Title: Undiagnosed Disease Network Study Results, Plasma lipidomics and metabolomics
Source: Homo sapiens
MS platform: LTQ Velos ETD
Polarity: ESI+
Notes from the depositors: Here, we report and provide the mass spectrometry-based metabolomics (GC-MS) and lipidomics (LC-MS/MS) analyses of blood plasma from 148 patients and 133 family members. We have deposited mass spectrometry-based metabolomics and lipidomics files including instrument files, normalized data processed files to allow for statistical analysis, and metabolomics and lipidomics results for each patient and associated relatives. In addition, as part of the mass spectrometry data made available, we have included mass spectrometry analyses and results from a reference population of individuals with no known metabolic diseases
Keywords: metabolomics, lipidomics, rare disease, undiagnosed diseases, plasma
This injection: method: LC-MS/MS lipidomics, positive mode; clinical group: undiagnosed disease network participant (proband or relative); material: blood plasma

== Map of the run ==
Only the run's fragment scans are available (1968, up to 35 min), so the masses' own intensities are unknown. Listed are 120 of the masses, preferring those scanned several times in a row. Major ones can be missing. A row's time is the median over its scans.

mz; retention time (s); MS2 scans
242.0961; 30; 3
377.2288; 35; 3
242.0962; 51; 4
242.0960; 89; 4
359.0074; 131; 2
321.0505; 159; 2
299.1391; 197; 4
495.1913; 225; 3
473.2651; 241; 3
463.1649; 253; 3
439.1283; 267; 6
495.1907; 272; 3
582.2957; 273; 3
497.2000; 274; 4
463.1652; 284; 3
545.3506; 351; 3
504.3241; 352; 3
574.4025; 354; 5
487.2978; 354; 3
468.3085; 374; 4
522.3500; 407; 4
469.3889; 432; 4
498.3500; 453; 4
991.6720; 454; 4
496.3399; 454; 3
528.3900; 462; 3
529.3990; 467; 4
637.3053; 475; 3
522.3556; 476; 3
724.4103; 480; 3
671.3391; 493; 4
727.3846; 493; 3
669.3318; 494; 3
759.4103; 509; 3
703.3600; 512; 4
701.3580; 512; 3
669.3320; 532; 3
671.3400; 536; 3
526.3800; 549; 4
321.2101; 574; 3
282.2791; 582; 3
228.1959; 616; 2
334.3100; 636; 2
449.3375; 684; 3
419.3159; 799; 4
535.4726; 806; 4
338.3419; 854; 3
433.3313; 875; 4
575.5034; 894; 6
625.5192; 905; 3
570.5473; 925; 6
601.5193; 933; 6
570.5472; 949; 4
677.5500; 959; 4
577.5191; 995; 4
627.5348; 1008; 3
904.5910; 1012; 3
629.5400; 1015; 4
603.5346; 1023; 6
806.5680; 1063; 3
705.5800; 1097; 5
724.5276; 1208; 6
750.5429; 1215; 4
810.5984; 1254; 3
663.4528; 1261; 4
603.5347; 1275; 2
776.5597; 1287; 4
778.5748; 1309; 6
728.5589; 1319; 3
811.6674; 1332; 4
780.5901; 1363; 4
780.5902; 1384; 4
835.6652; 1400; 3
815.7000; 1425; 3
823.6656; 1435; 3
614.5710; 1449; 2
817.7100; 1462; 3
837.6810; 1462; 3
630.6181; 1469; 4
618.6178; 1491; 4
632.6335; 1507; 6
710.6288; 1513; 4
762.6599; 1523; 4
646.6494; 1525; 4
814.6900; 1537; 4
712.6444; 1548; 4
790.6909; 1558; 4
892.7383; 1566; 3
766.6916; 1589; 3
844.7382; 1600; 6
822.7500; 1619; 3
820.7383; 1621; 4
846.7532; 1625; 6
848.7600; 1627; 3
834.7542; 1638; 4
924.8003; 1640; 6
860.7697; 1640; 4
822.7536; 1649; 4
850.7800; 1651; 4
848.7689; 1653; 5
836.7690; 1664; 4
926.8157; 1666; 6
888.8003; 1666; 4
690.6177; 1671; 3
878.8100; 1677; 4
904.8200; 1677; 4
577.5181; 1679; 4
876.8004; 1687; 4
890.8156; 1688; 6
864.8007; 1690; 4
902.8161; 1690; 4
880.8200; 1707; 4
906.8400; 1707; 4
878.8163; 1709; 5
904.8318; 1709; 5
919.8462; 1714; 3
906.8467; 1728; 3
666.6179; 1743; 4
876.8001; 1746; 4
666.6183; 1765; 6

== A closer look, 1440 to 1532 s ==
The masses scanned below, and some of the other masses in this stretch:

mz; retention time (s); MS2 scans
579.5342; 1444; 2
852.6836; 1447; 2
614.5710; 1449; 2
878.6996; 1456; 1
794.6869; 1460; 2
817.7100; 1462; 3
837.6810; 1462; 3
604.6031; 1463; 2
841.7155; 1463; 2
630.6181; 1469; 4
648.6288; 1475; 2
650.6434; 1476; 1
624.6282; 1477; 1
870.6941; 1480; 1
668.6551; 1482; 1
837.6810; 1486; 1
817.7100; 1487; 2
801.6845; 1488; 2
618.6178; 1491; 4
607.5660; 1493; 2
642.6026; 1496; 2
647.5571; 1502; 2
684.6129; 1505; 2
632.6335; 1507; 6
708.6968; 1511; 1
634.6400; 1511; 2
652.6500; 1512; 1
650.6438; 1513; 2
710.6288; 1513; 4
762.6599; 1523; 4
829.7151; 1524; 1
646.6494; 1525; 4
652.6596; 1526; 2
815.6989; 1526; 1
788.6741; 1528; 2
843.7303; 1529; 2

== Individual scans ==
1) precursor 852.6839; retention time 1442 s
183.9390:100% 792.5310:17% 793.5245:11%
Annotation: Ion formula probably C50H95NO7P+. A better scan would help confirm this. Some main peaks are unassigned, so the spectrum may be mixed.

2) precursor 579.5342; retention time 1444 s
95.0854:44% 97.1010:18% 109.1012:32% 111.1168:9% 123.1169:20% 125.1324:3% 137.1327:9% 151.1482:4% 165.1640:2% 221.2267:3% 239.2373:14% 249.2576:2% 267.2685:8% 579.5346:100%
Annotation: Ion formula C37H71O4+; adduct and structure open. Likely class: Glycerolipids.
Assigned peaks: 95.0854 C7H11+ | 97.1010 C7H13+ | 109.1012 C8H13+ | 111.1168 C8H15+ | 123.1169 C9H15+ | 125.1324 C9H17+ | 137.1327 C10H17+ | 151.1482 C11H19+ | 165.1640 C12H21+ | 221.2267 C16H29+ | 239.2373 C16H31O+ | 249.2576 C18H33+ | 267.2685 C18H35O+ | 579.5346 C37H71O4+ precursor

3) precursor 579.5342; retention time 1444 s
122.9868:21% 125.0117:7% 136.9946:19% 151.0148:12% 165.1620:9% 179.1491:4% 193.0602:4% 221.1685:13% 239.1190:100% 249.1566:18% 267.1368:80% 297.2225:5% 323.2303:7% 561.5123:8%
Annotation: Ion formula C37H71O4+; adduct and structure open. A better scan would help confirm this.

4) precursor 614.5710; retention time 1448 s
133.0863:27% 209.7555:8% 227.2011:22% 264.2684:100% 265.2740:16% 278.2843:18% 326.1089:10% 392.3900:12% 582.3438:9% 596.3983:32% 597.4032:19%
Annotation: Ion formula probably C37H76NO5+.
Assigned peaks: 227.2011 C14H27O2+ | 264.2684 C18H34N+ | 278.2843 C19H36N+

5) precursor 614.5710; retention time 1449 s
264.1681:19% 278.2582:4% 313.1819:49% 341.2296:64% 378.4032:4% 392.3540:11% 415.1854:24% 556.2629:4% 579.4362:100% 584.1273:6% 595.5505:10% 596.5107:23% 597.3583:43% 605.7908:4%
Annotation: Ion formula probably C37H76NO5+.

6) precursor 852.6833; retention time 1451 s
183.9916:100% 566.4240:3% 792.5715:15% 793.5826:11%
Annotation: Ion formula probably C50H95NO7P+. A better scan would help confirm this.
Assigned peaks: 183.9916 C7H5O4P+•

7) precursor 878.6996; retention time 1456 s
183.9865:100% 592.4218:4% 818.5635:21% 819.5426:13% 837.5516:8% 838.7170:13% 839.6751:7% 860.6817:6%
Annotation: Ion formula probably C52H97NO7P+. A better scan would help confirm this.

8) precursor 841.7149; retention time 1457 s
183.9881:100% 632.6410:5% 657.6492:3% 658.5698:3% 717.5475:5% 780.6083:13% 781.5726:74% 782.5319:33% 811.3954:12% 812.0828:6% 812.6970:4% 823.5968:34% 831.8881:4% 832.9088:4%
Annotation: Ion formula C49H98N2O6P+; adduct and structure open. A better scan would help confirm this. Some main peaks are unassigned, so the spectrum may be mixed.

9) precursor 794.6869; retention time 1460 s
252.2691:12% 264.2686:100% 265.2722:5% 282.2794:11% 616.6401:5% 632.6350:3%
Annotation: Likely formula C48H93NO8 ([M+H-H2O]+, ion C48H92NO7+). Likely class: Sphingolipids.
Assigned peaks: 252.2691 C17H34N+ | 264.2686 C18H34N+ | 282.2794 C18H36NO+ | 616.6401 C42H82NO+

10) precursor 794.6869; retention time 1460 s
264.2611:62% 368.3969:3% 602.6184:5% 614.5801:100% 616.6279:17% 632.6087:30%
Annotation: Probably HexCer 42:1;O2, C48H93NO8, as [M+H-H2O]+. A better scan would help confirm this.
Assigned peaks: 614.5801 C45H74+•

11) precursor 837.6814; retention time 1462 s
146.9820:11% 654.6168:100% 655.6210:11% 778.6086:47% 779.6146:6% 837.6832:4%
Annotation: Probably SM 42:1;O2, C47H95N2O6P, as [M+Na]+.
Assigned peaks: 146.9820 C2H5NaO4P+ | 778.6086 C44H86NNaO6P+ (C3H9N lost) | 837.6832 C47H95N2NaO6P+ precursor

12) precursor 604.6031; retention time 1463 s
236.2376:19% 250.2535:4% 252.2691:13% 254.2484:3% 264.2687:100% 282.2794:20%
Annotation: [M+H-H2O]+ of Cer 18:1;O2/22:0, C40H79NO3 (rule-based lipid annotation). Double-bond positions are not determined.
Assigned peaks: 236.2376 C16H30N+ | 250.2535 C17H32N+ | 252.2691 C17H34N+ | 264.2687 C18H34N+ | 282.2794 C18H36NO+

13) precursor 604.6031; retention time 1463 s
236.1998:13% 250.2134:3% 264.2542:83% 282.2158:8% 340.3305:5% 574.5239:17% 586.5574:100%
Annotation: Ion formula C40H78NO2+; adduct and structure open. A better scan would help confirm this. Some main peaks are unassigned, so the spectrum may be mixed.

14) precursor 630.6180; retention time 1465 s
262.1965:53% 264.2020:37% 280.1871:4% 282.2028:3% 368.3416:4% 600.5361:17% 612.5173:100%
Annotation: Ion formula C42H80NO2+; adduct and structure open. A better scan would help confirm this. Some main peaks are unassigned, so the spectrum may be mixed.

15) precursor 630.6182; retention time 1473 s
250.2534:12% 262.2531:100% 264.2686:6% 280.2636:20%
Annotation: Ion formula C42H80NO2+; adduct and structure open. Likely class: Fatty Acyls.
Assigned peaks: 250.2534 C17H32N+ | 262.2531 C18H32N+ | 264.2686 C18H34N+ | 280.2636 C18H34NO+

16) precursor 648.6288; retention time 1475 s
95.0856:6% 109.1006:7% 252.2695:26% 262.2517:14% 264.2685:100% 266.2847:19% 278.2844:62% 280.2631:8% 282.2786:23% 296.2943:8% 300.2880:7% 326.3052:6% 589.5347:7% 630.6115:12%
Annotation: [M+H]+ of Cer 42:2;O2, C42H81NO3 (rule-based lipid annotation). Sum composition; the individual chains are not resolved.
Assigned peaks: 95.0856 C7H11+ | 109.1006 C8H13+ | 252.2695 C17H34N+ | 264.2685 C18H34N+ | 266.2847 C18H36N+ | 278.2844 C19H36N+ | 280.2631 C18H34NO+ | 282.2786 C18H36NO+ | 296.2943 C19H38NO+ | 326.3052 C20H40NO2+

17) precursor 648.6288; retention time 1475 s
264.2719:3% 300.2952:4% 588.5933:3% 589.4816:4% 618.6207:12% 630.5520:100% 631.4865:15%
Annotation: Ion formula C42H82NO3+; adduct and structure open. A better scan would help confirm this. Some main peaks are unassigned, so the spectrum may be mixed.

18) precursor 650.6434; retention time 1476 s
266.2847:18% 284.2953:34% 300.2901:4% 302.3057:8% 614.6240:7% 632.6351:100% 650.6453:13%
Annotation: Tentatively the lipid Cer 42:1;O2 (C42H83NO3, [M+H]+).
Assigned peaks: 266.2847 C18H36N+ | 284.2953 C18H38NO+ | 302.3057 C18H40NO2+ | 614.6240 C42H80NO+ (2 H2O lost) | 632.6351 C42H82NO2+ (H2O lost) | 650.6453 C42H84NO3+ precursor

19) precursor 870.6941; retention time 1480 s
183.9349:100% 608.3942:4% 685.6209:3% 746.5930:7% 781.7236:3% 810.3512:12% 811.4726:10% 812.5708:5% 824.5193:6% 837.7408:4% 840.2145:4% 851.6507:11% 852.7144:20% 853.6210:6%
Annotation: Ion formula probably C50H97NO8P+.

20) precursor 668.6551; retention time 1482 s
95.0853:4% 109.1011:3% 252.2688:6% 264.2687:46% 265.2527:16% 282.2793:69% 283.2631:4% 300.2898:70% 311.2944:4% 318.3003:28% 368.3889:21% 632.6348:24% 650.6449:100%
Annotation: Probably Cer 42:0;O3, C42H85NO4, as [M+H]+.
Assigned peaks: 95.0853 C7H11+ | 252.2688 C17H34N+ | 264.2687 C18H34N+ | 265.2527 C18H33O+ | 282.2793 C18H36NO+ | 283.2631 C18H35O2+ | 300.2898 C18H38NO2+ | 318.3003 C18H40NO3+ | 368.3889 C24H50NO+ | 632.6348 C42H82NO2+ (2 H2O lost) | 650.6449 C42H84NO3+ (H2O lost)

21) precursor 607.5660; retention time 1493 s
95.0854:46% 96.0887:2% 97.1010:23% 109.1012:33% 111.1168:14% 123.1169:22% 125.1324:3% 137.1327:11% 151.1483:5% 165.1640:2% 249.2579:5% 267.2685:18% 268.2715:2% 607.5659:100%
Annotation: Ion formula C39H75O4+; adduct and structure open. Likely class: Glycerolipids.
Assigned peaks: 95.0854 C7H11+ | 97.1010 C7H13+ | 109.1012 C8H13+ | 111.1168 C8H15+ | 123.1169 C9H15+ | 125.1324 C9H17+ | 137.1327 C10H17+ | 151.1483 C11H19+ | 165.1640 C12H21+ | 249.2579 C18H33+ | 267.2685 C18H35O+ | 607.5659 C39H75O4+ precursor

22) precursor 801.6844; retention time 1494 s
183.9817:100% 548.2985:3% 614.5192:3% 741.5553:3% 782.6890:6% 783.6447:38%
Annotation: Ion formula probably C46H94N2O6P+. A better scan would help confirm this. Some main peaks are unassigned, so the spectrum may be mixed.

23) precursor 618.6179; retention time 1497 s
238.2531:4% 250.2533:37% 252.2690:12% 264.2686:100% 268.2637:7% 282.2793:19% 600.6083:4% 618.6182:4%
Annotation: ceramide; Cer 41:1;O2; C41H81NO3; [M+H-H2O]+. Sum composition; the individual chains are not resolved.
Assigned peaks: 238.2531 C16H32N+ | 250.2533 C17H32N+ | 252.2690 C17H34N+ | 264.2686 C18H34N+ | 268.2637 C17H34NO+ | 282.2793 C18H36NO+ | 618.6182 C41H80NO2+ precursor

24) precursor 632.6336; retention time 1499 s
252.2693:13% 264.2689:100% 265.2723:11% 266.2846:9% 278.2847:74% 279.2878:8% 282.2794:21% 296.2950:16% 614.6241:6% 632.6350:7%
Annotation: ceramide; Cer 42:1;O2; C42H83NO3; [M+H-H2O]+. Sum composition; the individual chains are not resolved.
Assigned peaks: 252.2693 C17H34N+ | 264.2689 C18H34N+ | 266.2846 C18H36N+ | 278.2847 C19H36N+ | 282.2794 C18H36NO+ | 296.2950 C19H38NO+ | 614.6241 C42H80NO+ (H2O lost) | 632.6350 C42H82NO2+ precursor

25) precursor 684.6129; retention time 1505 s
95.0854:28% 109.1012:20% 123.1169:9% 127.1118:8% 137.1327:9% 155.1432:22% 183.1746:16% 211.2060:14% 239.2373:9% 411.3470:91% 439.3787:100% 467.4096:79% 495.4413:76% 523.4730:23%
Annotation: triacylglycerol; TG 38:0; C41H78O6; [M+NH4]+.
Assigned peaks: 95.0854 C7H11+ | 109.1012 C8H13+ | 123.1169 C9H15+ | 127.1118 C8H15O+ | 137.1327 C10H17+ | 155.1432 C10H19O+ | 183.1746 C12H23O+ | 211.2060 C14H27O+ | 239.2373 C16H31O+ | 411.3470 C25H47O4+ | 439.3787 C27H51O4+ | 467.4096 C29H55O4+ | 495.4413 C31H59O4+ | 523.4730 C33H63O4+

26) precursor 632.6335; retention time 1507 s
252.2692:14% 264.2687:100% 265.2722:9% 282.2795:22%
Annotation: Ion formula C42H82NO2+; adduct and structure open. Likely class: Sphingolipids.
Assigned peaks: 252.2692 C17H34N+ | 264.2687 C18H34N+ | 282.2795 C18H36NO+

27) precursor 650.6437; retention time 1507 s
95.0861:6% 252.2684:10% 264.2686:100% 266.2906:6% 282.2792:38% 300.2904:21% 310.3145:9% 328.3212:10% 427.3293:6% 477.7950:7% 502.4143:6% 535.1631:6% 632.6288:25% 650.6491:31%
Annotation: Lipid: Cer 18:1;O2/24:0 (C42H83NO3, [M+H]+). Double-bond positions are not determined.
Assigned peaks: 95.0861 C7H11+ | 252.2684 C17H34N+ | 264.2686 C18H34N+ | 282.2792 C18H36NO+ | 300.2904 C18H38NO2+ | 328.3212 C20H42NO2+ | 650.6491 C42H84NO3+ precursor

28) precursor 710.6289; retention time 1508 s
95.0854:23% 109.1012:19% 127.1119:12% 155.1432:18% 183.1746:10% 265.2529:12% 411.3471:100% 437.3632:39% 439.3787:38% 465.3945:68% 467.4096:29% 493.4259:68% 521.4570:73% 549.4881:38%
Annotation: triacylglycerol; TG 40:1; C43H80O6; [M+NH4]+. Only the total of carbons and double bonds is known.
Assigned peaks: 95.0854 C7H11+ | 109.1012 C8H13+ | 127.1119 C8H15O+ | 155.1432 C10H19O+ | 183.1746 C12H23O+ | 265.2529 C18H33O+ | 411.3471 C25H47O4+ | 437.3632 C27H49O4+ | 439.3787 C27H51O4+ | 465.3945 C29H53O4+ | 467.4096 C29H55O4+ | 493.4259 C31H57O4+ | 521.4570 C33H61O4+ | 549.4881 C35H65O4+

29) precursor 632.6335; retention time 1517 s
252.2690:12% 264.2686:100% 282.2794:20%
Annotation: Cer 18:1;O2/24:0, C42H83NO3, [M+H-H2O]+; ceramide by its class-specific fragments.
Assigned peaks: 252.2690 C17H34N+ | 264.2686 C18H34N+ | 282.2794 C18H36NO+

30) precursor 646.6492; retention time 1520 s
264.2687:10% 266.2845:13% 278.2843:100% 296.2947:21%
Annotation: Ion formula C43H84NO2+; adduct and structure open. Likely class: Sphingolipids.
Assigned peaks: 264.2687 C18H34N+ | 266.2845 C18H36N+ | 278.2843 C19H36N+ | 296.2947 C19H38NO+

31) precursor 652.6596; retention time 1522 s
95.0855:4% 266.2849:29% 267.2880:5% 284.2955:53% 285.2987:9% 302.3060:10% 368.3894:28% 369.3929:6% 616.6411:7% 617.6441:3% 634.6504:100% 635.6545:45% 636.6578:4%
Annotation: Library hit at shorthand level: Cer 42:0;O2 | C42H85NO3 | [M+H]+. Only the total of carbons and double bonds is known. Compound class: ceramide.
Assigned peaks: 95.0855 C7H11+ | 266.2849 C18H36N+ | 284.2955 C18H38NO+ | 302.3060 C18H40NO2+ | 368.3894 C24H50NO+ | 616.6411 C42H82NO+ (2 H2O lost) | 634.6504 C42H84NO2+ (H2O lost)

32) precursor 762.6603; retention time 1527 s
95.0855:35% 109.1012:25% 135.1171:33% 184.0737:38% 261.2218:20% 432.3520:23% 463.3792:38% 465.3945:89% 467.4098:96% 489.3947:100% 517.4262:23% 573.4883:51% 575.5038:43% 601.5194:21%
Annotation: triacylglycerol; TG 44:3; C47H84O6; [M+NH4]+.
Assigned peaks: 95.0855 C7H11+ | 109.1012 C8H13+ | 135.1171 C10H15+ | 261.2218 C18H29O+ | 463.3792 C29H51O4+ | 465.3945 C29H53O4+ | 467.4098 C29H55O4+ | 489.3947 C31H53O4+ | 517.4262 C33H57O4+ | 573.4883 C37H65O4+ | 575.5038 C37H67O4+ | 601.5194 C39H69O4+

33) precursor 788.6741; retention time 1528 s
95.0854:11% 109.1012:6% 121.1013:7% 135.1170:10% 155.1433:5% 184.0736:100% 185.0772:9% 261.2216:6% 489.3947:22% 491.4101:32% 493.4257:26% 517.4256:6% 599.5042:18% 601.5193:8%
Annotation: triacylglycerol; TG 46:4; C49H86O6; [M+NH4]+.
Assigned peaks: 95.0854 C7H11+ | 109.1012 C8H13+ | 121.1013 C9H13+ | 135.1170 C10H15+ | 155.1433 C10H19O+ | 261.2216 C18H29O+ | 489.3947 C31H53O4+ | 491.4101 C31H55O4+ | 493.4257 C31H57O4+ | 517.4256 C33H57O4+ | 599.5042 C39H67O4+ | 601.5193 C39H69O4+

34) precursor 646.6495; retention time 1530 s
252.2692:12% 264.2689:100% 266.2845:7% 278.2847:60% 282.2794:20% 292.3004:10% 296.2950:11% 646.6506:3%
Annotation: Fragments are those of a ceramide. Mass fits Cer 43:1;O2, C43H85NO3, as [M+H-H2O]+. Sum composition; the individual chains are not resolved.
Assigned peaks: 252.2692 C17H34N+ | 264.2689 C18H34N+ | 266.2845 C18H36N+ | 278.2847 C19H36N+ | 282.2794 C18H36NO+ | 292.3004 C20H38N+ | 296.2950 C19H38NO+ | 646.6506 C43H84NO2+ precursor

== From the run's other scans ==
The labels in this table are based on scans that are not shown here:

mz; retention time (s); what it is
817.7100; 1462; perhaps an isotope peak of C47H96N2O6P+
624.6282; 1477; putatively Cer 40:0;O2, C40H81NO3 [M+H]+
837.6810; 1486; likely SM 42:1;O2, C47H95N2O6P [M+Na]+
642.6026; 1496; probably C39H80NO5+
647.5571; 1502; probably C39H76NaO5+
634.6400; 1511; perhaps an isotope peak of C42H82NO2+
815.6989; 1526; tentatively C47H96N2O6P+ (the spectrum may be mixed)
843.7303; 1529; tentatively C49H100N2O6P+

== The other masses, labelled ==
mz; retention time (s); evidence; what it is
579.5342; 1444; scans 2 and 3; C37H71O4+
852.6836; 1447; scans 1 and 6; tentatively C50H95NO7P+ (the spectrum may be mixed)
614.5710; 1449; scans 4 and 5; tentatively C37H76NO5+
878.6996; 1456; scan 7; tentatively C52H97NO7P+
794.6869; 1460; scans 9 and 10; likely HexCer 42:1;O2, C48H93NO8 [M+H-H2O]+
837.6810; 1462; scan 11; likely SM 42:1;O2, C47H95N2O6P [M+Na]+
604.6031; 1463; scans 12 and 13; Cer 18:1;O2/22:0, C40H79NO3 [M+H-H2O]+
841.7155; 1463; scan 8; probably C49H98N2O6P+ (the spectrum may be mixed)
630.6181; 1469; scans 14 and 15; probably C42H80NO2+ (the spectrum may be mixed)
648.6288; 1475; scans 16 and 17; Cer 42:2;O2, C42H81NO3 [M+H]+
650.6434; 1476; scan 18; tentatively Cer 42:1;O2, C42H83NO3 [M+H]+
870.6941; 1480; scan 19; tentatively C50H97NO8P+
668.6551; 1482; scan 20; likely Cer 42:0;O3, C42H85NO4 [M+H]+
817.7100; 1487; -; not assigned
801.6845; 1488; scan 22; tentatively C46H94N2O6P+ (the spectrum may be mixed)
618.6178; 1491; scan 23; Cer 41:1;O2, C41H81NO3 [M+H-H2O]+
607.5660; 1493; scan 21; C39H75O4+
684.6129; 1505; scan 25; TG 38:0, C41H78O6 [M+NH4]+
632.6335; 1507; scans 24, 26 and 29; Cer 42:1;O2, C42H83NO3 [M+H-H2O]+
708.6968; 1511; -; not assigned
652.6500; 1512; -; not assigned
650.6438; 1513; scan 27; Cer 18:1;O2/24:0, C42H83NO3 [M+H]+
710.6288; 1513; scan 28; TG 40:1, C43H80O6 [M+NH4]+
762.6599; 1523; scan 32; TG 44:3, C47H84O6 [M+NH4]+
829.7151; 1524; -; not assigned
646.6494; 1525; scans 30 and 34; Cer 43:1;O2, C43H85NO3 [M+H-H2O]+
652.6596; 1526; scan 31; putatively Cer 42:0;O2, C42H85NO3 [M+H]+
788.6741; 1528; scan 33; TG 46:4, C49H86O6 [M+NH4]+